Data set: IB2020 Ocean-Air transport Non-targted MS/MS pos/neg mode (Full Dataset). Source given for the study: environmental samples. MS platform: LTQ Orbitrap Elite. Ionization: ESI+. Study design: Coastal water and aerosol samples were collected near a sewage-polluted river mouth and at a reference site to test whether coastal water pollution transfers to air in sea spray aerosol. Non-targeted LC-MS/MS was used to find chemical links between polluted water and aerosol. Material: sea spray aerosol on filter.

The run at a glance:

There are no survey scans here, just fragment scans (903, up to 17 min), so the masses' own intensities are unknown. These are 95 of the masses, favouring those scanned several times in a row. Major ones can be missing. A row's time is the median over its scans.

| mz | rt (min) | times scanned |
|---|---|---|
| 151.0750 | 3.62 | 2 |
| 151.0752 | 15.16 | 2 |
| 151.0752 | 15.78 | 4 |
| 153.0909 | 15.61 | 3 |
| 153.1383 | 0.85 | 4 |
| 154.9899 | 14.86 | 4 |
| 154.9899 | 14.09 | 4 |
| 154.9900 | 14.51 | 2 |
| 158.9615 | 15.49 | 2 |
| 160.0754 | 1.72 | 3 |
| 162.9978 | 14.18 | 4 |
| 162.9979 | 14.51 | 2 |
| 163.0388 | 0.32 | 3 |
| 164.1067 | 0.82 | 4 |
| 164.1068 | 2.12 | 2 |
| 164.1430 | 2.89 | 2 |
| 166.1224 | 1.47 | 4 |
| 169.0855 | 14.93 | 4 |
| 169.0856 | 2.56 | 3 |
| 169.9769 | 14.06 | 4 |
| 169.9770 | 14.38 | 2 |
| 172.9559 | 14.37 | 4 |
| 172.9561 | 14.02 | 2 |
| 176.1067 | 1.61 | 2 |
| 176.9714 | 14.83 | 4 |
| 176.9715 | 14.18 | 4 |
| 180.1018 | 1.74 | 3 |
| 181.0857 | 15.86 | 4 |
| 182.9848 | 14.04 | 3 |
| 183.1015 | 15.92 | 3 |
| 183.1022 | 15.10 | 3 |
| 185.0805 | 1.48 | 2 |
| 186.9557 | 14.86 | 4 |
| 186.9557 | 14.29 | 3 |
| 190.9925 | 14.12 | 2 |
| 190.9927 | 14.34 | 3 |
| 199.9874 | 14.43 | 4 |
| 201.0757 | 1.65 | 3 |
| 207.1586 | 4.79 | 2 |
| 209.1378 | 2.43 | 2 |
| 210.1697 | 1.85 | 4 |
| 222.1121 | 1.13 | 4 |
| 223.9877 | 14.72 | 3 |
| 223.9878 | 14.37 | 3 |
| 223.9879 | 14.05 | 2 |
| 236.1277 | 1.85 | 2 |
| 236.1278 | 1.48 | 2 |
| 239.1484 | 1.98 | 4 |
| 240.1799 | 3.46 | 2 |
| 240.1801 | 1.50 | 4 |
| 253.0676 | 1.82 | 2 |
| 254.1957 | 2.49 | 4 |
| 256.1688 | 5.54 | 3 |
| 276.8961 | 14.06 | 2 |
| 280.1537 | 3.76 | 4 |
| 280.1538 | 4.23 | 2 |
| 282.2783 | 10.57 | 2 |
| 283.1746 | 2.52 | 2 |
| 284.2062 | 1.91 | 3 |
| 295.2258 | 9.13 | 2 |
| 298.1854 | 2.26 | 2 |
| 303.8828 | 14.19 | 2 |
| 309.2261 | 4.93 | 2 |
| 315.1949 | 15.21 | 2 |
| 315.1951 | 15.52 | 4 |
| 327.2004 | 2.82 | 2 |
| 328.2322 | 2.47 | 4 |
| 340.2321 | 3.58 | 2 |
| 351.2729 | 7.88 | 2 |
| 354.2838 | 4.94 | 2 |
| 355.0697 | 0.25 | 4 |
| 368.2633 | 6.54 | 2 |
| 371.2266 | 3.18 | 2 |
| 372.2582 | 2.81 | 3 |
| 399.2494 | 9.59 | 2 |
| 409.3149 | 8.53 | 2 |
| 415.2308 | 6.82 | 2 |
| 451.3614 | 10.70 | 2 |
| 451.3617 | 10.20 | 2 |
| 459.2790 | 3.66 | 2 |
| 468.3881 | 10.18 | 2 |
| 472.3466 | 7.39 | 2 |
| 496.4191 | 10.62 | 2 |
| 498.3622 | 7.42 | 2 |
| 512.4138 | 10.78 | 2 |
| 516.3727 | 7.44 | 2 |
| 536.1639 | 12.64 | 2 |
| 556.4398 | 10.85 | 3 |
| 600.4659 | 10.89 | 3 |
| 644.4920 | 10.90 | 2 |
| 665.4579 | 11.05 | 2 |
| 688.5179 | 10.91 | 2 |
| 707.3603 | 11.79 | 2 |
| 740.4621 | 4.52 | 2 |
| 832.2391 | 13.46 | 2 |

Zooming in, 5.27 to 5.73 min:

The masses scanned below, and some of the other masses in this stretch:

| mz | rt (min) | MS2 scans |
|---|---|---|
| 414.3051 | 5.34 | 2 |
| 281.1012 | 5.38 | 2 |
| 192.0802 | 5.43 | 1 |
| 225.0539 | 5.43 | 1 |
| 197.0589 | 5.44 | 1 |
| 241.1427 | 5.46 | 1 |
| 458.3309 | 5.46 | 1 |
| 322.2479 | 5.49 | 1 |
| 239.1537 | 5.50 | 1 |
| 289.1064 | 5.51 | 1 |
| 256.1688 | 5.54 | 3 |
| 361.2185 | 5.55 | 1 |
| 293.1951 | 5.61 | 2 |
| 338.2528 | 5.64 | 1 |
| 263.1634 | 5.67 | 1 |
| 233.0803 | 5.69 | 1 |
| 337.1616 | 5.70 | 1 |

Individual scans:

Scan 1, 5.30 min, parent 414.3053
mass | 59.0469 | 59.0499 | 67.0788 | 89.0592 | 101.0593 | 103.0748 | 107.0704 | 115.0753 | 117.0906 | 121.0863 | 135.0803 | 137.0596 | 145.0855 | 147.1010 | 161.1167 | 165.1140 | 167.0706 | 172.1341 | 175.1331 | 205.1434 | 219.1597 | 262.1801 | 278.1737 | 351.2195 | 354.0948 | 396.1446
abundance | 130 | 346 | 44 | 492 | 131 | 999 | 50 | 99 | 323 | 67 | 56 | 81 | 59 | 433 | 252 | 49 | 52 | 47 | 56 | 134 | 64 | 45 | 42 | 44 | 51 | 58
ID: C19H44NO8+; most likely C19H40O8 as [M+NH4]+. No structure assigned.
Peak formulas, by exact mass: 59.0499 = C3H7O+; 89.0592 = C4H9O2+; 101.0593 = C5H9O2+; 103.0748 = C5H11O2+; 107.0704 = C4H11O3+; 115.0753 = C6H11O2+; 117.0906 = C6H13O2+; 121.0863 = C5H13O3+; 135.0803 = C9H11O+; 137.0596 = C8H9O2+; 145.0855 = C7H13O3+; 147.1010 = C7H15O3+; 161.1167 = C8H17O3+; 167.0706 = C9H11O3+; 175.1331 = C9H19O3+; 205.1434 = C10H21O4+

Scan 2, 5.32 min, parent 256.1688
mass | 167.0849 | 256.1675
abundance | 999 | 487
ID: Composition C17H22NO+; not identified further. Class: Benzene and substituted derivatives.
Peak formulas, by exact mass: 167.0849 = C13H11+ (loss of C4H11NO); 256.1675 = precursor

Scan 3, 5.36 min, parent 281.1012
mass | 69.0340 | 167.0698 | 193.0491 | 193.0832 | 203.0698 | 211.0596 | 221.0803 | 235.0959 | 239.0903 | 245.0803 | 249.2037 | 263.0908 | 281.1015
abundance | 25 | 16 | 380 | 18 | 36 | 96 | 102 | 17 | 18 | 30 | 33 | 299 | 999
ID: C14H17O6+; most likely C14H16O6 as [M+H]+. No structure assigned.
Peak formulas, by exact mass: 69.0340 = C4H5O+; 167.0698 = C9H11O3+ (loss of C5H6O3); 193.0491 = C10H9O4+ (loss of C4H8O2); 203.0698 = C12H11O3+ (loss of C2H6O3); 211.0596 = C10H11O5+ (loss of C4H6O); 221.0803 = C12H13O4+ (loss of C2H4O2); 235.0959 = C13H15O4+ (loss of CH2O2); 239.0903 = C12H15O5+ (loss of C2H2O); 245.0803 = C14H13O4+ (loss of 2 H2O); 263.0908 = C14H15O5+ (loss of H2O); 281.1015 = precursor

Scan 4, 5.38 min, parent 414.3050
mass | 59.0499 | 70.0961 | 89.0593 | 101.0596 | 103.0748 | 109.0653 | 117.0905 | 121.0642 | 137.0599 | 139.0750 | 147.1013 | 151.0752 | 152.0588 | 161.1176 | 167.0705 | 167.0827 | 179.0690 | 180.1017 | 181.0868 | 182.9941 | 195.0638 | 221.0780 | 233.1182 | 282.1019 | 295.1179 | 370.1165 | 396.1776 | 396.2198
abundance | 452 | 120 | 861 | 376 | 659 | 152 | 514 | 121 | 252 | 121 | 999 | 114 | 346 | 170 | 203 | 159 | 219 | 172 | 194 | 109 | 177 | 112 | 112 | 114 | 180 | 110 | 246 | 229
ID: C19H44NO8+; most likely C19H40O8 as [M+NH4]+. No structure assigned. Class: Organooxygen compounds. A better scan would help confirm this.
Peak formulas, by exact mass: 59.0499 = C3H7O+; 89.0593 = C4H9O2+; 101.0596 = C5H9O2+; 103.0748 = C5H11O2+; 109.0653 = C7H9O+; 117.0905 = C6H13O2+; 121.0642 = C8H9O+; 137.0599 = C8H9O2+; 139.0750 = C8H11O2+; 147.1013 = C7H15O3+; 151.0752 = C9H11O2+; 161.1176 = C8H17O3+; 167.0705 = C9H11O3+; 179.0690 = C10H11O3+; 180.1017 = C10H14NO2+

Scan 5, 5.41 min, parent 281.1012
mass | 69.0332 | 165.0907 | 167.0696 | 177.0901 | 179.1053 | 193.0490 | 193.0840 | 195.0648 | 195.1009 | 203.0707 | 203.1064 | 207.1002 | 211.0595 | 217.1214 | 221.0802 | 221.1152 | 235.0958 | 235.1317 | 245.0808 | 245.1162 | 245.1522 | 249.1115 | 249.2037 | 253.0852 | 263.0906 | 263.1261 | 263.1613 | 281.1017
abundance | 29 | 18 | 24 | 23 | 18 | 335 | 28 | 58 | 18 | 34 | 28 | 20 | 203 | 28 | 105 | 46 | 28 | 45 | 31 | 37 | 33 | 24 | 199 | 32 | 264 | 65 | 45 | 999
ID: C14H17O6+; most likely C14H16O6 as [M+H]+. No structure assigned.
Peak formulas, by exact mass: 69.0332 = C4H5O+; 165.0907 = C10H13O2+ (loss of C4H4O4); 167.0696 = C9H11O3+ (loss of C5H6O3); 177.0901 = C11H13O2+ (loss of C3H4O4); 179.1053 = C11H15O2+ (loss of C3H2O4); 193.0490 = C10H9O4+ (loss of C4H8O2); 195.0648 = C10H11O4+ (loss of C4H6O2); 195.1009 = C11H15O3+ (loss of C3H2O3); 203.1064 = C13H15O2+ (loss of CH2O4); 207.1002 = C12H15O3+ (loss of C2H2O3); 211.0595 = C10H11O5+ (loss of C4H6O); 221.0802 = C12H13O4+ (loss of C2H4O2); 235.0958 = C13H15O4+ (loss of CH2O2); 245.0808 = C14H13O4+ (loss of 2 H2O); 263.0906 = C14H15O5+ (loss of H2O); 281.1017 = precursor

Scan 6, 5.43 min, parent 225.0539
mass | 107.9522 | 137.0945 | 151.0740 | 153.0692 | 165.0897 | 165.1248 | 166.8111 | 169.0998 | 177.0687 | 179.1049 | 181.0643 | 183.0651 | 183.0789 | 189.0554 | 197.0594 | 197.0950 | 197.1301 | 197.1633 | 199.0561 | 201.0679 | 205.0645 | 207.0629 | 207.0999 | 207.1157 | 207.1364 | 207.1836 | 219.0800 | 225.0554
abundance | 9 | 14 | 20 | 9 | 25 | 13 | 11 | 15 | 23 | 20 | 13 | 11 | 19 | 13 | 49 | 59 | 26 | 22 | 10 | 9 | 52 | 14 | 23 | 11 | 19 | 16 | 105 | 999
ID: Losses from the precursor: CO to 197.0594, CO2 to 181.0643. No confident formula. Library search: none.

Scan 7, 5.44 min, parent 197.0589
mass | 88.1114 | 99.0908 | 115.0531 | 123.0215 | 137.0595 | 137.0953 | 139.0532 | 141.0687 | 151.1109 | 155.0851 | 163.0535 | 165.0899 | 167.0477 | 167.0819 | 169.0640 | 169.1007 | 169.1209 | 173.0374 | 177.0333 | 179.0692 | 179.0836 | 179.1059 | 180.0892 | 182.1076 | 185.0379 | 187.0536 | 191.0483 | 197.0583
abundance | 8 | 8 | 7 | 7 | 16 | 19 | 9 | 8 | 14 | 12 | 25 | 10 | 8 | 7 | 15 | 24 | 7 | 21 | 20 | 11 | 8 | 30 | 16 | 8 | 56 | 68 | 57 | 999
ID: Losses from the precursor: CO to 169.0640, CH2O to 167.0477. By mass alone: 99.0908 C5H11N2+. No confident formula. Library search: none.

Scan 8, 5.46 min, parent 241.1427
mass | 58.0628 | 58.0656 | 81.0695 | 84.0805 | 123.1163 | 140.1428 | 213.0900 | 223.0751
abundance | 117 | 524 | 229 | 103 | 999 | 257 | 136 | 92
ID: By mass alone: 123.1163 C9H15+, 84.0805 C5H10N+, 81.0695 C6H9+. No confident formula. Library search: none.

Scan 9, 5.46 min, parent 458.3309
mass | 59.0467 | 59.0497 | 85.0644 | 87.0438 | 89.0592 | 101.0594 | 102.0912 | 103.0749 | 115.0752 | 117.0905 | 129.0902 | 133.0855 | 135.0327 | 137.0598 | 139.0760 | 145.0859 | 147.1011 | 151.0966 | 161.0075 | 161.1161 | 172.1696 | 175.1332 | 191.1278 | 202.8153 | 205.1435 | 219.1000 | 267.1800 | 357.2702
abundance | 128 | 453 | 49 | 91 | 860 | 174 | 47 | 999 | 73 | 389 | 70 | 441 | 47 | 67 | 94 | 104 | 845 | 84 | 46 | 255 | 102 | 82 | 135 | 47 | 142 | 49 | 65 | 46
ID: C21H48NO9+; most likely C21H44O9 as [M+NH4]+. No structure assigned.
Peak formulas, by exact mass: 59.0497 = C3H7O+; 85.0644 = C5H9O+; 87.0438 = C4H7O2+; 89.0592 = C4H9O2+; 101.0594 = C5H9O2+; 103.0749 = C5H11O2+; 115.0752 = C6H11O2+; 117.0905 = C6H13O2+; 129.0902 = C7H13O2+; 133.0855 = C6H13O3+; 137.0598 = C8H9O2+; 145.0859 = C7H13O3+; 147.1011 = C7H15O3+; 151.0966 = C6H15O4+; 161.0075 = C5H5O6+; 161.1161 = C8H17O3+; 172.1696 = C10H22NO+; 175.1332 = C9H19O3+; 191.1278 = C9H19O4+; 205.1435 = C10H21O4+; 219.1000 = C13H15O3+; 267.1800 = C12H27O6+ (loss of C9H21NO3)

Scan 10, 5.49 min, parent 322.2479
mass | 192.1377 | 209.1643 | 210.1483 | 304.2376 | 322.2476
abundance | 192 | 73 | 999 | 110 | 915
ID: C18H32N3O2+; most likely C18H31N3O2 as [M+H]+. No structure assigned.
Peak formulas, by exact mass: 192.1377 = C12H18NO+ (loss of C6H14N2O); 209.1643 = C12H21N2O+ (loss of C6H11NO); 210.1483 = C12H20NO2+ (loss of C6H12N2); 304.2376 = C18H30N3O+ (loss of H2O); 322.2476 = precursor

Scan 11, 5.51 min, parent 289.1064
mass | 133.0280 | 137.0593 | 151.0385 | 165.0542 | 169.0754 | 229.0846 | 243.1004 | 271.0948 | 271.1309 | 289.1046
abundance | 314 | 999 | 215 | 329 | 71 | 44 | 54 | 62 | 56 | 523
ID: C16H17O5+; most likely C16H16O5 as [M+H]+. No structure assigned.
Peak formulas, by exact mass: 133.0280 = C8H5O2+ (loss of C8H12O3); 137.0593 = C8H9O2+ (loss of C8H8O3); 151.0385 = C8H7O3+ (loss of C8H10O2); 165.0542 = C9H9O3+ (loss of C7H8O2); 229.0846 = C14H13O3+ (loss of C2H4O2); 243.1004 = C15H15O3+ (loss of CH2O2); 271.0948 = C16H15O4+ (loss of H2O); 289.1046 = precursor
Possible structures for C16H16O5 [M+H]+ (probability): 0.23 1,2-bis(4-hydroxy-3-methoxyphenyl)ethanone, COc1cc(CC(=O)c2ccc(O)c(OC)c2)ccc1O; 0.03 COc1ccc(C(=O)Cc2ccc(O)c(OC)c2)c(O)c1; 0.74 something else

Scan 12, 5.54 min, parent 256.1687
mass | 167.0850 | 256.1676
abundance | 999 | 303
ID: Composition C17H22NO+; not identified further.
Peak formulas, by exact mass: 167.0850 = C13H11+ (loss of C4H11NO); 256.1676 = precursor

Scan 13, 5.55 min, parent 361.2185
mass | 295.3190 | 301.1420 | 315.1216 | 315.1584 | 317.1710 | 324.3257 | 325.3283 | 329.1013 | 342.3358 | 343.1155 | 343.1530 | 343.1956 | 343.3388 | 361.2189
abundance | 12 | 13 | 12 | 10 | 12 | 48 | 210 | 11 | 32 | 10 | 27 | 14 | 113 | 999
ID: Composition C16H34NaO7+; not identified further. Another ion of the same compound would help confirm this.

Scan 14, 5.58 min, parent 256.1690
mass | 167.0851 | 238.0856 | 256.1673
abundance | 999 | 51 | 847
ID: Composition C17H22NO+; not identified further. A better scan would help confirm this.
Peak formulas, by exact mass: 167.0851 = C13H11+ (loss of C4H11NO); 256.1673 = precursor

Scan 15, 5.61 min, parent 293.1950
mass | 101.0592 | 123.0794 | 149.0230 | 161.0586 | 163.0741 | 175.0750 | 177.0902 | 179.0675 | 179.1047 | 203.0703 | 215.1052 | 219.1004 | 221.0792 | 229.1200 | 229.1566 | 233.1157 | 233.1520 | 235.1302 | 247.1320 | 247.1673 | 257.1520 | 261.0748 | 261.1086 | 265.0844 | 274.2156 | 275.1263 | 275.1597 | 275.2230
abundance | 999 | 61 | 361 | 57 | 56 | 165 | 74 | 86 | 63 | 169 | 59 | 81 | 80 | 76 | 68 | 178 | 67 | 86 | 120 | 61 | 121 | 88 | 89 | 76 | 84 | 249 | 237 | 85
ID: Composition C14H29O6+; not identified further.

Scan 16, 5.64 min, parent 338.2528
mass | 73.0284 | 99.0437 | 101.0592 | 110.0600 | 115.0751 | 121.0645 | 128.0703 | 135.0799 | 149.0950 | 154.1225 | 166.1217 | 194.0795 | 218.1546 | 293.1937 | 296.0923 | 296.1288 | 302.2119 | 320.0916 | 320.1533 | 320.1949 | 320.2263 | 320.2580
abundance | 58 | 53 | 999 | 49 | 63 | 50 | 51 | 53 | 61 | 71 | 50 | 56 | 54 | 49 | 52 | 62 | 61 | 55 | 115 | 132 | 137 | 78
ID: Tentative composition C16H36NO6+. Another ion of the same compound would help confirm this.
Peak formulas, by exact mass: 73.0284 = C3H5O2+; 99.0437 = C5H7O2+; 101.0592 = C5H9O2+; 110.0600 = C6H8NO+; 115.0751 = C6H11O2+; 121.0645 = C8H9O+; 128.0703 = C6H10NO2+; 135.0799 = C9H11O+; 149.0950 = C10H13O+; 154.1225 = C9H16NO+; 166.1217 = C10H16NO+; 293.1937 = C14H29O6+ (loss of C2H7N)

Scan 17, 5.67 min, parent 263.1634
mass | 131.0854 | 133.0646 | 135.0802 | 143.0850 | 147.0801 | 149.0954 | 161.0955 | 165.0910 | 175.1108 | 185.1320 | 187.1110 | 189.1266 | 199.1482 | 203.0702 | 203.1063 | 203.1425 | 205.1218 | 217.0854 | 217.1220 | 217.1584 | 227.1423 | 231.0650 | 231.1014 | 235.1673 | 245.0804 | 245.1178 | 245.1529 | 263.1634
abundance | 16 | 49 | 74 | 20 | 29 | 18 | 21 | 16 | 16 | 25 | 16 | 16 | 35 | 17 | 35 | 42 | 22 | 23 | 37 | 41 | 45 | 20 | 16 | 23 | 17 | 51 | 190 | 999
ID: Composition C16H23O3+; not identified further.
Peak formulas, by exact mass: 131.0854 = C10H11+ (loss of C6H12O3); 133.0646 = C9H9O+ (loss of C7H14O2); 135.0802 = C9H11O+ (loss of C7H12O2); 143.0850 = C11H11+ (loss of C5H12O3); 147.0801 = C10H11O+ (loss of C6H12O2); 149.0954 = C10H13O+ (loss of C6H10O2); 161.0955 = C11H13O+ (loss of C5H10O2); 165.0910 = C10H13O2+ (loss of C6H10O); 175.1108 = C12H15O+ (loss of C4H8O2); 185.1320 = C14H17+ (loss of C2H6O3); 187.1110 = C13H15O+ (loss of C3H8O2); 189.1266 = C13H17O+ (loss of C3H6O2); 199.1482 = C15H19+ (loss of CH2O2 + H2O); 203.1063 = C13H15O2+ (loss of C3H8O); 203.1425 = C14H19O+ (loss of C2H4O2); 205.1218 = C13H17O2+ (loss of C3H6O); 217.1220 = C14H17O2+ (loss of C2H6O); 217.1584 = C15H21O+ (loss of CH2O2); 227.1423 = C16H19O+ (loss of 2 H2O); 245.1529 = C16H21O2+ (loss of H2O); 263.1634 = precursor

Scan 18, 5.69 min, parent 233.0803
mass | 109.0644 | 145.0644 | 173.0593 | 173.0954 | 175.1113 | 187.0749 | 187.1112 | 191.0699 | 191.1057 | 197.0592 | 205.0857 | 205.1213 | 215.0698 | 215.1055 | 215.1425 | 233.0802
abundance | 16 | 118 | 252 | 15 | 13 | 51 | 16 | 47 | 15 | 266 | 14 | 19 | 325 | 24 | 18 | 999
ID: Level 3: related to the [M+H-H2O]+ ion of 8-hydroxy-3-(4-oxopentyl)-3,4-dihydroisochromen-1-one, CC(=O)CCCC1Cc2cccc(O)c2C(=O)O1, with +O -CH2 (+1.9793 Da). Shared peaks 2, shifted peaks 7. Ion formula C13H13O4+. The formula is firmer than the structure.
Peak formulas, by exact mass: 145.0644 = C10H9O+ (loss of C3H4O3); 173.0593 = C11H9O2+ (loss of C2H4O2); 187.0749 = C12H11O2+ (loss of CH2O2); 191.0699 = C11H11O3+ (loss of C2H2O); 197.0592 = C13H9O2+ (loss of 2 H2O); 215.0698 = C13H11O3+ (loss of H2O); 233.0802 = precursor

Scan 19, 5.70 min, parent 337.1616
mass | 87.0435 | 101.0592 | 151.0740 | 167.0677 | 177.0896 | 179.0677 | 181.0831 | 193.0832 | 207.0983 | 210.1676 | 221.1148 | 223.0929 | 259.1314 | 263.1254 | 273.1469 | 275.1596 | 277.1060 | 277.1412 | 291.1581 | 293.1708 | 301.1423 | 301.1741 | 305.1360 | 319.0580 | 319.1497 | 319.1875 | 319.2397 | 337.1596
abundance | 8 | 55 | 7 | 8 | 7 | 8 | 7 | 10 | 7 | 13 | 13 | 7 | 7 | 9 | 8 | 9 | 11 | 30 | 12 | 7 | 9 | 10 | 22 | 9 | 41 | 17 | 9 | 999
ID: Tentative composition C16H26NaO6+. A better scan would help confirm this.
Peak formulas, by exact mass: 87.0435 = C4H7O2+; 101.0592 = C5H9O2+; 151.0740 = C9H11O2+ (loss of C7H15NaO4); 167.0677 = C7H12NaO3+ (loss of C9H14O3); 177.0896 = C11H13O2+; 179.0677 = C8H12NaO3+ (loss of C8H14O3); 181.0831 = C8H14NaO3+ (loss of C8H12O3); 193.0832 = C9H14NaO3+ (loss of C7H12O3); 207.0983 = C10H16NaO3+ (loss of C6H10O3); 221.1148 = C11H18NaO3+ (loss of C5H8O3); 223.0929 = C10H16NaO4+ (loss of C6H10O2); 259.1314 = C16H19O3+; 263.1254 = C13H20NaO4+ (loss of C3H6O2); 277.1412 = C14H22NaO4+ (loss of C2H4O2); 293.1708 = C15H26NaO4+ (loss of CO2); 305.1360 = C15H22NaO5+ (loss of CH4O); 319.1497 = C16H24NaO5+ (loss of H2O); 337.1596 = precursor

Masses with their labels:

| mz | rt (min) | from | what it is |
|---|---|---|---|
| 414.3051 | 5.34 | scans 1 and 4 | probably C19H40O8 [M+NH4]+ |
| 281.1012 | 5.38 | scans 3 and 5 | probably C14H16O6 [M+H]+ |
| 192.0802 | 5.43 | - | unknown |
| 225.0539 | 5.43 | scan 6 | unknown |
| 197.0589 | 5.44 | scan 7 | unknown |
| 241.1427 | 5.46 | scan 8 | unknown |
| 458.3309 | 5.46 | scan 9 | probably C21H44O9 [M+NH4]+ |
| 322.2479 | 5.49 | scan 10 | probably C18H31N3O2 [M+H]+ |
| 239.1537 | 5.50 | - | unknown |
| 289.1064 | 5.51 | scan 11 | probably C16H16O5 [M+H]+ |
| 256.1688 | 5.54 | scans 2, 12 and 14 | C17H22NO+ |
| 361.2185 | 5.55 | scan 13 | probably C16H34NaO7+ |
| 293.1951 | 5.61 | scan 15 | probably C14H29O6+ |
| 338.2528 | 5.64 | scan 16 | tentatively C16H36NO6+ |
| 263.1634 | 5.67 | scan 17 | C16H23O3+ |
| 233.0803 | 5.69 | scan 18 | C13H13O4+ |
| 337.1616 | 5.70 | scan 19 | tentatively C16H26NaO6+ |